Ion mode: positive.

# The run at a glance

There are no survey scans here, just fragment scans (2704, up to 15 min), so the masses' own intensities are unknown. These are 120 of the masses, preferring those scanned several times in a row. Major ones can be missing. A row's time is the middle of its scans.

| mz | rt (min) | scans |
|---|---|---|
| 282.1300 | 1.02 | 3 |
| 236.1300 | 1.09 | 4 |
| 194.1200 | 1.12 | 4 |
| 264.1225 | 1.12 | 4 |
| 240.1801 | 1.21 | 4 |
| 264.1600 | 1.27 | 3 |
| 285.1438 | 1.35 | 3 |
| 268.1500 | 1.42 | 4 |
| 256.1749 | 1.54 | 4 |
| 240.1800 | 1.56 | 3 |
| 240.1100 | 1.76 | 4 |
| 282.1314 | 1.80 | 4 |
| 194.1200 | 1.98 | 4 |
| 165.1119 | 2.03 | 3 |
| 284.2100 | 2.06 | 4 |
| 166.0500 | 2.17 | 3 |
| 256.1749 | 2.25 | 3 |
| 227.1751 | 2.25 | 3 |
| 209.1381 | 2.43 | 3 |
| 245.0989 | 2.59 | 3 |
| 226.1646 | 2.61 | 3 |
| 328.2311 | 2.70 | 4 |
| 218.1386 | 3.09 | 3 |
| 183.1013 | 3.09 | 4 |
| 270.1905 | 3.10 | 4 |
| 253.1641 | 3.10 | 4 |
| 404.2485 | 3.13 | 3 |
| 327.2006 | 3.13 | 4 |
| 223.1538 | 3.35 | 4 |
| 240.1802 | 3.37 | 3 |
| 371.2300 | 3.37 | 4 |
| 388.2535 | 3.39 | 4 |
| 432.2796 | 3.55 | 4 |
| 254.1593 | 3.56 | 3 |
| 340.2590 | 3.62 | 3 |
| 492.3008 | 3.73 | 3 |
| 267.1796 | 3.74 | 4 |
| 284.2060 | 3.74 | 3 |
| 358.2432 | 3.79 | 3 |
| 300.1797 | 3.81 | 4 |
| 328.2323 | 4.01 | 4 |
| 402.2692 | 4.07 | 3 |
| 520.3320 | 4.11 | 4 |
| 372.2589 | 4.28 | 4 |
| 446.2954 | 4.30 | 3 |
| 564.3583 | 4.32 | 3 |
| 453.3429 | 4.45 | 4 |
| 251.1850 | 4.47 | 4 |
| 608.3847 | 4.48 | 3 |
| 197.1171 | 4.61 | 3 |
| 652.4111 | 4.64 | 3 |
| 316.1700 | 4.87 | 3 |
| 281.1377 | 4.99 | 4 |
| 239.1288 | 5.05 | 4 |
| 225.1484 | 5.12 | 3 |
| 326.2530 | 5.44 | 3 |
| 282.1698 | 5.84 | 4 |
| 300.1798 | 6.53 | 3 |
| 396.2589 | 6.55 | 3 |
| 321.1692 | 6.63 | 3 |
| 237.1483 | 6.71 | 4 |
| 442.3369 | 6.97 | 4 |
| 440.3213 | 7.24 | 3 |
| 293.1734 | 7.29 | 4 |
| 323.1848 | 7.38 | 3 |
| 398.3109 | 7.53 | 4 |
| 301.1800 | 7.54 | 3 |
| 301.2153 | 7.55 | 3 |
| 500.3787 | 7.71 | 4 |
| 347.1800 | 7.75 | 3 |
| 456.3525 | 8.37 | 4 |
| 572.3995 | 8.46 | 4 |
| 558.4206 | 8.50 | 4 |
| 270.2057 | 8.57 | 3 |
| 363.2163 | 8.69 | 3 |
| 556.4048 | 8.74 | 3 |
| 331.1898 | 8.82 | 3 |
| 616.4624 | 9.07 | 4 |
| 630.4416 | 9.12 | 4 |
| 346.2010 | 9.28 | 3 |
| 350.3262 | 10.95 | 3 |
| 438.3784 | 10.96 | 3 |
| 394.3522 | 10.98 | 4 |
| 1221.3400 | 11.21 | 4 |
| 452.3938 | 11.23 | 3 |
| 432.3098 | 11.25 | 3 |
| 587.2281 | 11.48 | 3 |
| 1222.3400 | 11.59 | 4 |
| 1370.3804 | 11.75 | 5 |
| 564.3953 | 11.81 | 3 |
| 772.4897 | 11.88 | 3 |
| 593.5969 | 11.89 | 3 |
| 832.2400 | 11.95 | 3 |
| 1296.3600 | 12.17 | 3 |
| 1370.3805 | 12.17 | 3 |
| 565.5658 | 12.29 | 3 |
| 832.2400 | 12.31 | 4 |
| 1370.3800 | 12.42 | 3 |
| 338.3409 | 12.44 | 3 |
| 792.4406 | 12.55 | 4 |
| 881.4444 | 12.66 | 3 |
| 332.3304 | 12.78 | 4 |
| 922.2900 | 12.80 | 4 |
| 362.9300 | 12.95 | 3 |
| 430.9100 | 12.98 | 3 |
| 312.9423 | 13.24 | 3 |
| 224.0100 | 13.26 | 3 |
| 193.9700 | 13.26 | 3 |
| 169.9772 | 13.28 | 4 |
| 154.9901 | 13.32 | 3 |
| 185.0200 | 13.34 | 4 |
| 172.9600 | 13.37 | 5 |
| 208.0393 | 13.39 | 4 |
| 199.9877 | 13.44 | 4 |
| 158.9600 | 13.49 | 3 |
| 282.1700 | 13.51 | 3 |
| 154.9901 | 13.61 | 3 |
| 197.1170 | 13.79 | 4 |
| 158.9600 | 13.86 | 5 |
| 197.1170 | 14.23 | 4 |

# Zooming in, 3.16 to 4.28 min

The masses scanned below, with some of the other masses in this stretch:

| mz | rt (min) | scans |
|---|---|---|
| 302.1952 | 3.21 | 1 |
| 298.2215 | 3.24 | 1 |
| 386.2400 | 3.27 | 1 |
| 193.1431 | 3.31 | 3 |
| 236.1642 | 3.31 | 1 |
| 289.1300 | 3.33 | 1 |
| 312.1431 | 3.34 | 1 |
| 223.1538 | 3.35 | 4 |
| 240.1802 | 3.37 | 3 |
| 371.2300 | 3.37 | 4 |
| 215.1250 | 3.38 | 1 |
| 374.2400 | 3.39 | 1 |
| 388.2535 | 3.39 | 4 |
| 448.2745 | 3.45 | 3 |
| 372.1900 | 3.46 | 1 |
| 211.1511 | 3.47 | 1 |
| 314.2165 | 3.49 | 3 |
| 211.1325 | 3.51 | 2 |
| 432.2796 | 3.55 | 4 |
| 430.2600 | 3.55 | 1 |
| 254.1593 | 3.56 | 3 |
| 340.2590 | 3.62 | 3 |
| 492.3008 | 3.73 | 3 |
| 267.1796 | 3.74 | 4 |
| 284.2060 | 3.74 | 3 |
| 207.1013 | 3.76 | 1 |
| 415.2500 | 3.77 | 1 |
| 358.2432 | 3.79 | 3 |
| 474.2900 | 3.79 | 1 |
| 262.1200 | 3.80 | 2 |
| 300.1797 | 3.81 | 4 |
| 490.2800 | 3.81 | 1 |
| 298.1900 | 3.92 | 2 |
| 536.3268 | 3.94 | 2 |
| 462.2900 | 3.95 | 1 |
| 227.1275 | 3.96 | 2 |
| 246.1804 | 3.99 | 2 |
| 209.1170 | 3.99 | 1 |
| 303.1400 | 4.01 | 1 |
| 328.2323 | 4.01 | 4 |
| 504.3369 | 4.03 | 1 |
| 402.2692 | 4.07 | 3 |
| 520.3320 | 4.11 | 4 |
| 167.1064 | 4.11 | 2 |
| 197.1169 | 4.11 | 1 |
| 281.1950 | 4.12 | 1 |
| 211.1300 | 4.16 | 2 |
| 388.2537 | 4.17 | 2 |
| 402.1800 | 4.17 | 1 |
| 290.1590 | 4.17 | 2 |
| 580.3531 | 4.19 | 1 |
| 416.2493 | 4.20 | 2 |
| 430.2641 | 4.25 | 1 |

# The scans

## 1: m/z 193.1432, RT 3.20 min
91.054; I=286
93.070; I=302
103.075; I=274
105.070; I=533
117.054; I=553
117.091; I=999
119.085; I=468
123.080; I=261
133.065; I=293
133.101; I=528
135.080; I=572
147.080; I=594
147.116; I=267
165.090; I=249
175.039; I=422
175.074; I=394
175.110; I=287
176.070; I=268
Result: Likely formula C9H20O4 ([M+H]+, ion C9H21O4+).

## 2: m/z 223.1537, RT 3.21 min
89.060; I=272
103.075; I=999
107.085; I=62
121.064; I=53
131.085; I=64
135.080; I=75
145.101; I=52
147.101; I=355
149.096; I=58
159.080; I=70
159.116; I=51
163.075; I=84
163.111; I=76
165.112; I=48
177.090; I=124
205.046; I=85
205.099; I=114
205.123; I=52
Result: Tentatively Tetraglyme, COCCOCCOCCOCCOC or a related isomer (C10H22O5, [M+H]+).
Fragment ions:
m/z 89.060 C4H9O2+
m/z 103.075 C5H11O2+
m/z 107.085 C8H11+
m/z 121.064 C8H9O+
m/z 135.080 C9H11O+
m/z 147.101 C7H15O3+
m/z 165.112 C7H17O4+
Candidates for C10H22O5 [M+H]+, with the chance of each:
Tetraglyme, COCCOCCOCCOCCOC: 19%
not listed: 81%

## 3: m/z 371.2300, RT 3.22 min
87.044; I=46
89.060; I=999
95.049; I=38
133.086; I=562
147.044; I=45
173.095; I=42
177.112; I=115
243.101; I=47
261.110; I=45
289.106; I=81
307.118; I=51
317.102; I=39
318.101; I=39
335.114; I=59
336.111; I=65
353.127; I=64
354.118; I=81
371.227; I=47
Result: Fragments with one fitting formula: 89.060 C4H9O2+. Often a marker: 89.060 (polyethylene glycol unit); isomers are possible.

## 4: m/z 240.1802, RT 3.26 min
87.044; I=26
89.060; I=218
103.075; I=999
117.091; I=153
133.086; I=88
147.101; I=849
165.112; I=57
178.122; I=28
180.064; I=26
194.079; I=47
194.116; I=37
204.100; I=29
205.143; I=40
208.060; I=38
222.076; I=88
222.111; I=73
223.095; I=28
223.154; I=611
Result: Comes out with scan 2, and the two masses fit one molecule, C10H22O5, as [M+H]+ there and [M+NH4]+ here. [M+NH4]+ of C10H22O5; best candidate, uncertain: Tetraglyme, COCCOCCOCCOCCOC. Likely class: Organooxygen compounds.
Fragment ions:
m/z 89.060 C4H9O2+
m/z 103.075 C5H11O2+
m/z 117.091 C6H13O2+
m/z 147.101 C7H15O3+
m/z 165.112 C7H17O4+
m/z 223.154 C10H23O5+
Candidates for C10H22O5 [M+NH4]+, with the chance of each:
Tetraglyme, COCCOCCOCCOCCOC: 64%
2-[2-[2-(3-methoxypropoxy)ethoxy]ethoxy]ethanol, COCCCOCCOCCOCCO: 5%
OCCCOCCCOCCOCCO (in silico): 3%
not listed: 28%

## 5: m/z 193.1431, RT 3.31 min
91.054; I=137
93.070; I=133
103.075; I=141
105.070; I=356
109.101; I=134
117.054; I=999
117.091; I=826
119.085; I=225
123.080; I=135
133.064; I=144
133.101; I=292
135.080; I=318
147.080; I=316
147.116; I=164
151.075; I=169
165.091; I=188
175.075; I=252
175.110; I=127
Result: Likely formula C9H20O4 ([M+H]+, ion C9H21O4+).

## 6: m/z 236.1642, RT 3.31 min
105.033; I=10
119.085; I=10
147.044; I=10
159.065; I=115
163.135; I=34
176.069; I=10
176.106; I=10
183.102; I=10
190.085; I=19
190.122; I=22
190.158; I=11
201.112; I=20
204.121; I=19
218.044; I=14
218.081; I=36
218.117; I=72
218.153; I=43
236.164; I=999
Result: Tentative composition C14H22NO2+.

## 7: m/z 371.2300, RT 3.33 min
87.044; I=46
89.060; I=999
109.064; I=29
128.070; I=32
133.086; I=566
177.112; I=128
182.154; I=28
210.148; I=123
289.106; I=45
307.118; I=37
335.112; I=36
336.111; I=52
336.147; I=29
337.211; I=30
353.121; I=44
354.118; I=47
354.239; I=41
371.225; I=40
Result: Fragments with one fitting formula: 89.060 C4H9O2+. Often a marker: 89.060 (polyethylene glycol unit); isomers are possible.

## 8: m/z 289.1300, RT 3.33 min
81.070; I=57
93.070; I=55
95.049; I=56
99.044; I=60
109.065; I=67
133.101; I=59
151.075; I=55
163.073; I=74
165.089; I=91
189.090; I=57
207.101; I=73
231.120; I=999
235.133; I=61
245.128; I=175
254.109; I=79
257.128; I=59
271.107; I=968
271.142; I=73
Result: Fragments with one fitting formula: 109.065 C7H9O+, 99.044 C5H7O2+, 95.049 C6H7O+, 93.070 C7H9+, 81.070 C6H9+.

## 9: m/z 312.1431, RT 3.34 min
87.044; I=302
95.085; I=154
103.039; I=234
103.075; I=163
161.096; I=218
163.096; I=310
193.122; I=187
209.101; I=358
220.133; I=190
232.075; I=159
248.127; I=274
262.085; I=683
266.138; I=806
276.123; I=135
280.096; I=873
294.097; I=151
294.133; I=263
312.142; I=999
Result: Tentative composition C15H22NO6+. This scan alone may not settle the call.
Fragment ions:
m/z 87.044 C4H7O2+
m/z 95.085 C7H11+
m/z 103.039 C4H7O3+
m/z 103.075 C5H11O2+
m/z 161.096 C11H13O+
m/z 163.096 C7H15O4+
m/z 193.122 C12H17O2+
m/z 209.101 C8H17O6+
m/z 220.133 C13H18NO2+
m/z 248.127 C14H18NO3+
m/z 266.138 C14H20NO4+
m/z 276.123 C15H18NO4+
m/z 294.133 C15H20NO5+
m/z 312.142 C15H22NO6+ precursor

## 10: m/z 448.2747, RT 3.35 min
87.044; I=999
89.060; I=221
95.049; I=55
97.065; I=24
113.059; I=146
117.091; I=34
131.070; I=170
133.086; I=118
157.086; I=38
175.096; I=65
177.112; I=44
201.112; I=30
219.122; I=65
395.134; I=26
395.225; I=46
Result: Tentative composition C18H42NO11+.
Fragment ions:
m/z 87.044 C4H7O2+
m/z 89.060 C4H9O2+
m/z 95.049 C6H7O+
m/z 113.059 C6H9O2+
m/z 131.070 C6H11O3+
m/z 175.096 C8H15O4+
m/z 177.112 C8H17O4+
m/z 219.122 C10H19O5+

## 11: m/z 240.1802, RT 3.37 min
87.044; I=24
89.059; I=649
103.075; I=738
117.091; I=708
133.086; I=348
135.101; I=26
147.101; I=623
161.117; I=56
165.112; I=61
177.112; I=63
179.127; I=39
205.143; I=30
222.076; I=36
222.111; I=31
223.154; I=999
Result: Appears at about the same time as scan 2, and the two masses fit one molecule, C10H22O5, as [M+H]+ there and [M+NH4]+ here. From this scan alone: [M+NH4]+ of C10H22O5; best candidate, uncertain: 3,6,9,12-Tetraoxatetradecan-1-ol, CCOCCOCCOCCOCCO. Likely class: Organooxygen compounds.
Fragment ions:
m/z 89.059 C4H9O2+
m/z 103.075 C5H11O2+
m/z 117.091 C6H13O2+
m/z 147.101 C7H15O3+
m/z 161.117 C8H17O3+
m/z 165.112 C7H17O4+
m/z 177.112 C8H17O4+
m/z 223.154 C10H23O5+
Candidates for C10H22O5 [M+NH4]+, with the chance of each:
3,6,9,12-Tetraoxatetradecan-1-ol, CCOCCOCCOCCOCCO: 65%
not listed: 35%

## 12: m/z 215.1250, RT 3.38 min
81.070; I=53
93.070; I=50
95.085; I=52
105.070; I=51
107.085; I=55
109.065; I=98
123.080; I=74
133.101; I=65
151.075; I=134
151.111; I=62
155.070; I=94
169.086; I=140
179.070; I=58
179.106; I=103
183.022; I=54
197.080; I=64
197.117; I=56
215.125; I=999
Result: Comes out with scan 1, and the two masses fit one molecule, C9H20O4, as [M+H]+ there and [M+Na]+ here. That would make the ion C9H20NaO4+.

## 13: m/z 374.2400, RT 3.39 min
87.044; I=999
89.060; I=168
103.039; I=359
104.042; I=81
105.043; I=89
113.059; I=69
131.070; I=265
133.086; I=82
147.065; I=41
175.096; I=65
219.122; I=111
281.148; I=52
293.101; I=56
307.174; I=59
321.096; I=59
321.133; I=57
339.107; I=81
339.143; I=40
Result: Fragments with one fitting formula: 131.070 C6H11O3+, 113.059 C6H9O2+, 103.039 C4H7O3+, 89.060 C4H9O2+, 87.044 C4H7O2+. Often a marker: 89.060 (polyethylene glycol unit); isomers are possible.

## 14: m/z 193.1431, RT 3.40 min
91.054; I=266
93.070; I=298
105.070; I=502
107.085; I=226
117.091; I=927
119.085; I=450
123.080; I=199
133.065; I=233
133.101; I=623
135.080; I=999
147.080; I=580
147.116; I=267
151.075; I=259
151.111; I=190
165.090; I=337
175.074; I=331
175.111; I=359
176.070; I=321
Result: Fragments with one fitting formula: 117.091 C6H13O2+.

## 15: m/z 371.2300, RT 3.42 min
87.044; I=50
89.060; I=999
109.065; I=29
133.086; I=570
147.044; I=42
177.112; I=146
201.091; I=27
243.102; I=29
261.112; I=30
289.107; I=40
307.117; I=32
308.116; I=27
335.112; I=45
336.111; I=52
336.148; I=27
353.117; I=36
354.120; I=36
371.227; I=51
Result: Fragments with one fitting formula: 89.060 C4H9O2+. Often a marker: 89.060 (polyethylene glycol unit); isomers are possible.

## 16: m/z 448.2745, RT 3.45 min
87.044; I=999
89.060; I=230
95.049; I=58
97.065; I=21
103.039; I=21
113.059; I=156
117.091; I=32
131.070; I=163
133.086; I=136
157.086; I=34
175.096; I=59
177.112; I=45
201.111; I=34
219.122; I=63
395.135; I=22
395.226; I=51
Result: Tentative composition C18H42NO11+.
Fragment ions:
m/z 87.044 C4H7O2+
m/z 89.060 C4H9O2+
m/z 95.049 C6H7O+
m/z 113.059 C6H9O2+
m/z 131.070 C6H11O3+
m/z 175.096 C8H15O4+
m/z 177.112 C8H17O4+
m/z 219.122 C10H19O5+
m/z 395.226 C18H35O9+

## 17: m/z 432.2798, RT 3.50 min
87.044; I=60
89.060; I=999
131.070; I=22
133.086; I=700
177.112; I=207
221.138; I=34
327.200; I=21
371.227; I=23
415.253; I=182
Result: Likely Nonaethylene glycol, OCCOCCOCCOCCOCCOCCOCCOCCOCCO (C18H38O10, [M+NH4]+). Likely class: Organooxygen compounds.
Fragment ions:
m/z 87.044 C4H7O2+
m/z 89.060 C4H9O2+ (piece *CCOCCO)
m/z 177.112 C8H17O4+ (piece *CCOCCOCCOCCO)
m/z 415.253 C18H39O10+
Candidates for C18H38O10 [M+NH4]+, with the chance of each:
Nonaethylene glycol, OCCOCCOCCOCCOCCOCCOCCOCCOCCO: 88%
not listed: 12%

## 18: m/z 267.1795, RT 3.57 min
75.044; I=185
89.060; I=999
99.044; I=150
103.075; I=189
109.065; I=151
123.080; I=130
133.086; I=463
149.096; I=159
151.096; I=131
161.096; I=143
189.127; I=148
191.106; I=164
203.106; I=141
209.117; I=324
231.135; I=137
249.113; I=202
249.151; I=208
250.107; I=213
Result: Likely formula C12H26O6 ([M+H]+, ion C12H27O6+).
Fragment ions:
m/z 75.044 C3H7O2+
m/z 89.060 C4H9O2+
m/z 99.044 C5H7O2+
m/z 103.075 C5H11O2+
m/z 109.065 C7H9O+
m/z 123.080 C8H11O+
m/z 149.096 C10H13O+
m/z 151.096 C6H15O4+

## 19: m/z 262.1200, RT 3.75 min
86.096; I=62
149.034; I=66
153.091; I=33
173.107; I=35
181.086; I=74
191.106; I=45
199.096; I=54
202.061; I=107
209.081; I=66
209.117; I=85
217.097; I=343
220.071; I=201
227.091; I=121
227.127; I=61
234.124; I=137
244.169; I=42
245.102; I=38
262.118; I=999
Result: Fragments with one fitting formula: 173.107 C11H13N2+, 86.096 C5H12N+. Often a marker: 86.096 (leucine or isoleucine immonium); isomers are possible.

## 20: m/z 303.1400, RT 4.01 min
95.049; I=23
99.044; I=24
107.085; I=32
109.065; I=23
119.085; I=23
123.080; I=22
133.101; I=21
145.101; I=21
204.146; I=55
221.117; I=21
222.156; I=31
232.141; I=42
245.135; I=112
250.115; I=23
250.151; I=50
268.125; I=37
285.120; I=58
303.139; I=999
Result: Fragments with one fitting formula: 123.080 C8H11O+, 119.085 C9H11+, 109.065 C7H9O+, 107.085 C8H11+, 99.044 C5H7O2+, 95.049 C6H7O+.

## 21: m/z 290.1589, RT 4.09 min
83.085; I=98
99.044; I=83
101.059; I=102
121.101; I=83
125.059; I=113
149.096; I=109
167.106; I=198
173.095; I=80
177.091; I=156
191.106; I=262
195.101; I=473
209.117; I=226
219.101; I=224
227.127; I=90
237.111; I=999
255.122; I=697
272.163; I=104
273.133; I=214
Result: Ion formula C13H24NO6+; adduct and structure open.
Fragment ions:
m/z 83.085 C6H11+
m/z 99.044 C5H7O2+
m/z 101.059 C5H9O2+
m/z 125.059 C7H9O2+
m/z 149.096 C10H13O+
m/z 167.106 C10H15O2+
m/z 173.095 C12H13O+
m/z 177.091 C11H13O2+
m/z 191.106 C12H15O2+
m/z 195.101 C11H15O3+
m/z 209.117 C12H17O3+
m/z 219.101 C13H15O3+
m/z 227.127 C12H19O4+
m/z 237.111 C13H17O4+
m/z 255.122 C13H19O5+
m/z 273.133 C13H21O6+

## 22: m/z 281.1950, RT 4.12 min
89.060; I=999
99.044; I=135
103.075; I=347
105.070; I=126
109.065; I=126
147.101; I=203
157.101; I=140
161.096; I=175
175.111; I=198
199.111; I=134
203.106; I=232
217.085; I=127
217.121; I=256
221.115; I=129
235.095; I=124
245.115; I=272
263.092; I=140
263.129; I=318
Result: Tentative composition C13H29O6+.
Fragment ions:
m/z 89.060 C4H9O2+
m/z 99.044 C5H7O2+
m/z 103.075 C5H11O2+
m/z 105.070 C8H9+
m/z 109.065 C7H9O+
m/z 147.101 C7H15O3+

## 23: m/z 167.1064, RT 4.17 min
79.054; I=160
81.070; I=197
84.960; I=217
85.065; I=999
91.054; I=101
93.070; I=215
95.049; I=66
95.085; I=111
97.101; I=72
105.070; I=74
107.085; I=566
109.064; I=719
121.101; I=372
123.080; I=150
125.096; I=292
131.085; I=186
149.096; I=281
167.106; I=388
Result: Ion formula C10H15O2+; adduct and structure open.
Fragment ions:
m/z 79.054 C6H7+
m/z 81.070 C6H9+
m/z 85.065 C5H9O+
m/z 91.054 C7H7+
m/z 93.070 C7H9+
m/z 95.049 C6H7O+
m/z 95.085 C7H11+
m/z 97.101 C7H13+
m/z 105.070 C8H9+
m/z 107.085 C8H11+
m/z 109.064 C7H9O+
m/z 123.080 C8H11O+
m/z 125.096 C8H13O+
m/z 131.085 C10H11+
m/z 149.096 C10H13O+
m/z 167.106 C10H15O2+ precursor

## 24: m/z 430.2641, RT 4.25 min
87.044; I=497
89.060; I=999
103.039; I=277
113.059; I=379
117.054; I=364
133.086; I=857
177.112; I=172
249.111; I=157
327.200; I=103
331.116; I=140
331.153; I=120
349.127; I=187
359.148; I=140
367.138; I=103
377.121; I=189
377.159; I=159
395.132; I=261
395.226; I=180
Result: Likely formula C18H36O10 ([M+NH4]+, ion C18H40NO10+).
Fragment ions:
m/z 87.044 C4H7O2+
m/z 89.060 C4H9O2+
m/z 103.039 C4H7O3+
m/z 113.059 C6H9O2+
m/z 117.054 C5H9O3+
m/z 177.112 C8H17O4+
m/z 327.200 C14H31O8+
m/z 395.226 C18H35O9+
Candidates for C18H36O10 [M+NH4]+, with the chance of each:
COC(=O)CCOCCOCCOCCOCCOCCOCCOCCO: 23%
O=C(O)CCCOCCOCCOCCOCCOCCOCCOCCO (in silico): 3%
not listed: 74%

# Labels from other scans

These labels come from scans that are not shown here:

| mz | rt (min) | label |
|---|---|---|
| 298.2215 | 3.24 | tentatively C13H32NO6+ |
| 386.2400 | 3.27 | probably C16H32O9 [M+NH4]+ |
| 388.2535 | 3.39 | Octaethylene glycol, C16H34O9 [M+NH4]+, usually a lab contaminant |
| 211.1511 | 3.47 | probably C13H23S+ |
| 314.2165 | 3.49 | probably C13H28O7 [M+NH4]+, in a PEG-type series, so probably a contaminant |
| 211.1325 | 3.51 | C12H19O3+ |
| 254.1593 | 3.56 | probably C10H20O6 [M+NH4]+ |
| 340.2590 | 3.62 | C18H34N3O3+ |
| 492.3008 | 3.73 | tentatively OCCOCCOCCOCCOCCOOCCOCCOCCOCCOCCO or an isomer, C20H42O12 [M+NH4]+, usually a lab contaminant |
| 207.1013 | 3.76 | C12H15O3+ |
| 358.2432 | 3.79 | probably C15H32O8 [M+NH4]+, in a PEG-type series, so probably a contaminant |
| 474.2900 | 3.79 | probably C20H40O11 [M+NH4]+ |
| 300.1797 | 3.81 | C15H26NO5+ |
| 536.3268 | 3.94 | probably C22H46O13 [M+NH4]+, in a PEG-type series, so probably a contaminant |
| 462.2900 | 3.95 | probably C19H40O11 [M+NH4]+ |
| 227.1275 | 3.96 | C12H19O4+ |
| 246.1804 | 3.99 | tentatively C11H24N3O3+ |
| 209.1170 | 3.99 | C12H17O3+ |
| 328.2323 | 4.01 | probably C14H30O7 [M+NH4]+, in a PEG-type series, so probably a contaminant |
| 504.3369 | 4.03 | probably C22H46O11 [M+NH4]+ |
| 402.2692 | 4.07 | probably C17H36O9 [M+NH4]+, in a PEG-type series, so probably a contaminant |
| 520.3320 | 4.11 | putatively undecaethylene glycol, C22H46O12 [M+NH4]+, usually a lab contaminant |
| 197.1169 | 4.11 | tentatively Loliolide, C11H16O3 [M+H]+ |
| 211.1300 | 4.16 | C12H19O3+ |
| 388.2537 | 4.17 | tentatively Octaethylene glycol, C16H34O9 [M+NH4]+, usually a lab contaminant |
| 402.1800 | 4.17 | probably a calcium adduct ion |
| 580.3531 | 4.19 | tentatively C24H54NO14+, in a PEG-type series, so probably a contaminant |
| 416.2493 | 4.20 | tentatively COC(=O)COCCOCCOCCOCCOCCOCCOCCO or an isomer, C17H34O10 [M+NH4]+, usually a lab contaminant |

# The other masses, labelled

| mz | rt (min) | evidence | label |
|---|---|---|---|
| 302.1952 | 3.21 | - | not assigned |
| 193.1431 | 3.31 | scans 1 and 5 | probably C9H20O4 [M+H]+ |
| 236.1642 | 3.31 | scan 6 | tentatively C14H22NO2+ |
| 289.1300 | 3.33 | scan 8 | not assigned |
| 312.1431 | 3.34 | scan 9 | tentatively C15H22NO6+ |
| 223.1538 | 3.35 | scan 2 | tentatively Tetraglyme or an isomer, C10H22O5 [M+H]+, usually a lab contaminant |
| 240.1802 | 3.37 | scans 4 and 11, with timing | probably [M+NH4]+ of the molecule that gives 223.1538 (tentatively Tetraglyme or an isomer), usually a lab contaminant |
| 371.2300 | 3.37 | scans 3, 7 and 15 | not assigned |
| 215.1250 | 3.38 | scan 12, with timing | probably [M+Na]+ of the molecule that gives 193.1431 (C9H20O4) |
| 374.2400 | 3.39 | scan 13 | not assigned |
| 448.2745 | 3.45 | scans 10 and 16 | tentatively C18H42NO11+, in a PEG-type series, so probably a contaminant |
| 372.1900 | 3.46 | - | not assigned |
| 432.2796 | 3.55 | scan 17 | likely Nonaethylene glycol, C18H38O10 [M+NH4]+, usually a lab contaminant |
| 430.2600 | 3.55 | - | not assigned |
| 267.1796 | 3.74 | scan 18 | probably C12H26O6 [M+H]+ |
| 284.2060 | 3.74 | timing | probably [M+NH4]+ of the molecule that gives 267.1796 (C12H26O6) |
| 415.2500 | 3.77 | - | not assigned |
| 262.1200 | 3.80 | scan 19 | not assigned |
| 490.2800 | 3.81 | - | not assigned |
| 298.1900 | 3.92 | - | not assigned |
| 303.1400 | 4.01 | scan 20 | not assigned |
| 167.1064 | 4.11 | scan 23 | C10H15O2+ |
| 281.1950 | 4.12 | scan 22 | tentatively C13H29O6+ |
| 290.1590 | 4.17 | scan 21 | C13H24NO6+ |
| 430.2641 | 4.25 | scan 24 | probably C18H36O10 [M+NH4]+ |

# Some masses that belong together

- At 3.31 min, 2 masses probably come from one molecule, C9H20O4: 193.1431 [M+H]+ and 215.1250 [M+Na]+.
- At 3.35 min, 2 masses probably come from one molecule, tentatively Tetraglyme or an isomer (C10H22O5), usually a lab contaminant: 223.1538 [M+H]+ and 240.1802 [M+NH4]+.
- At 3.74 min, 2 masses probably come from one molecule, C12H26O6: 267.1796 [M+H]+ and 284.2060 [M+NH4]+.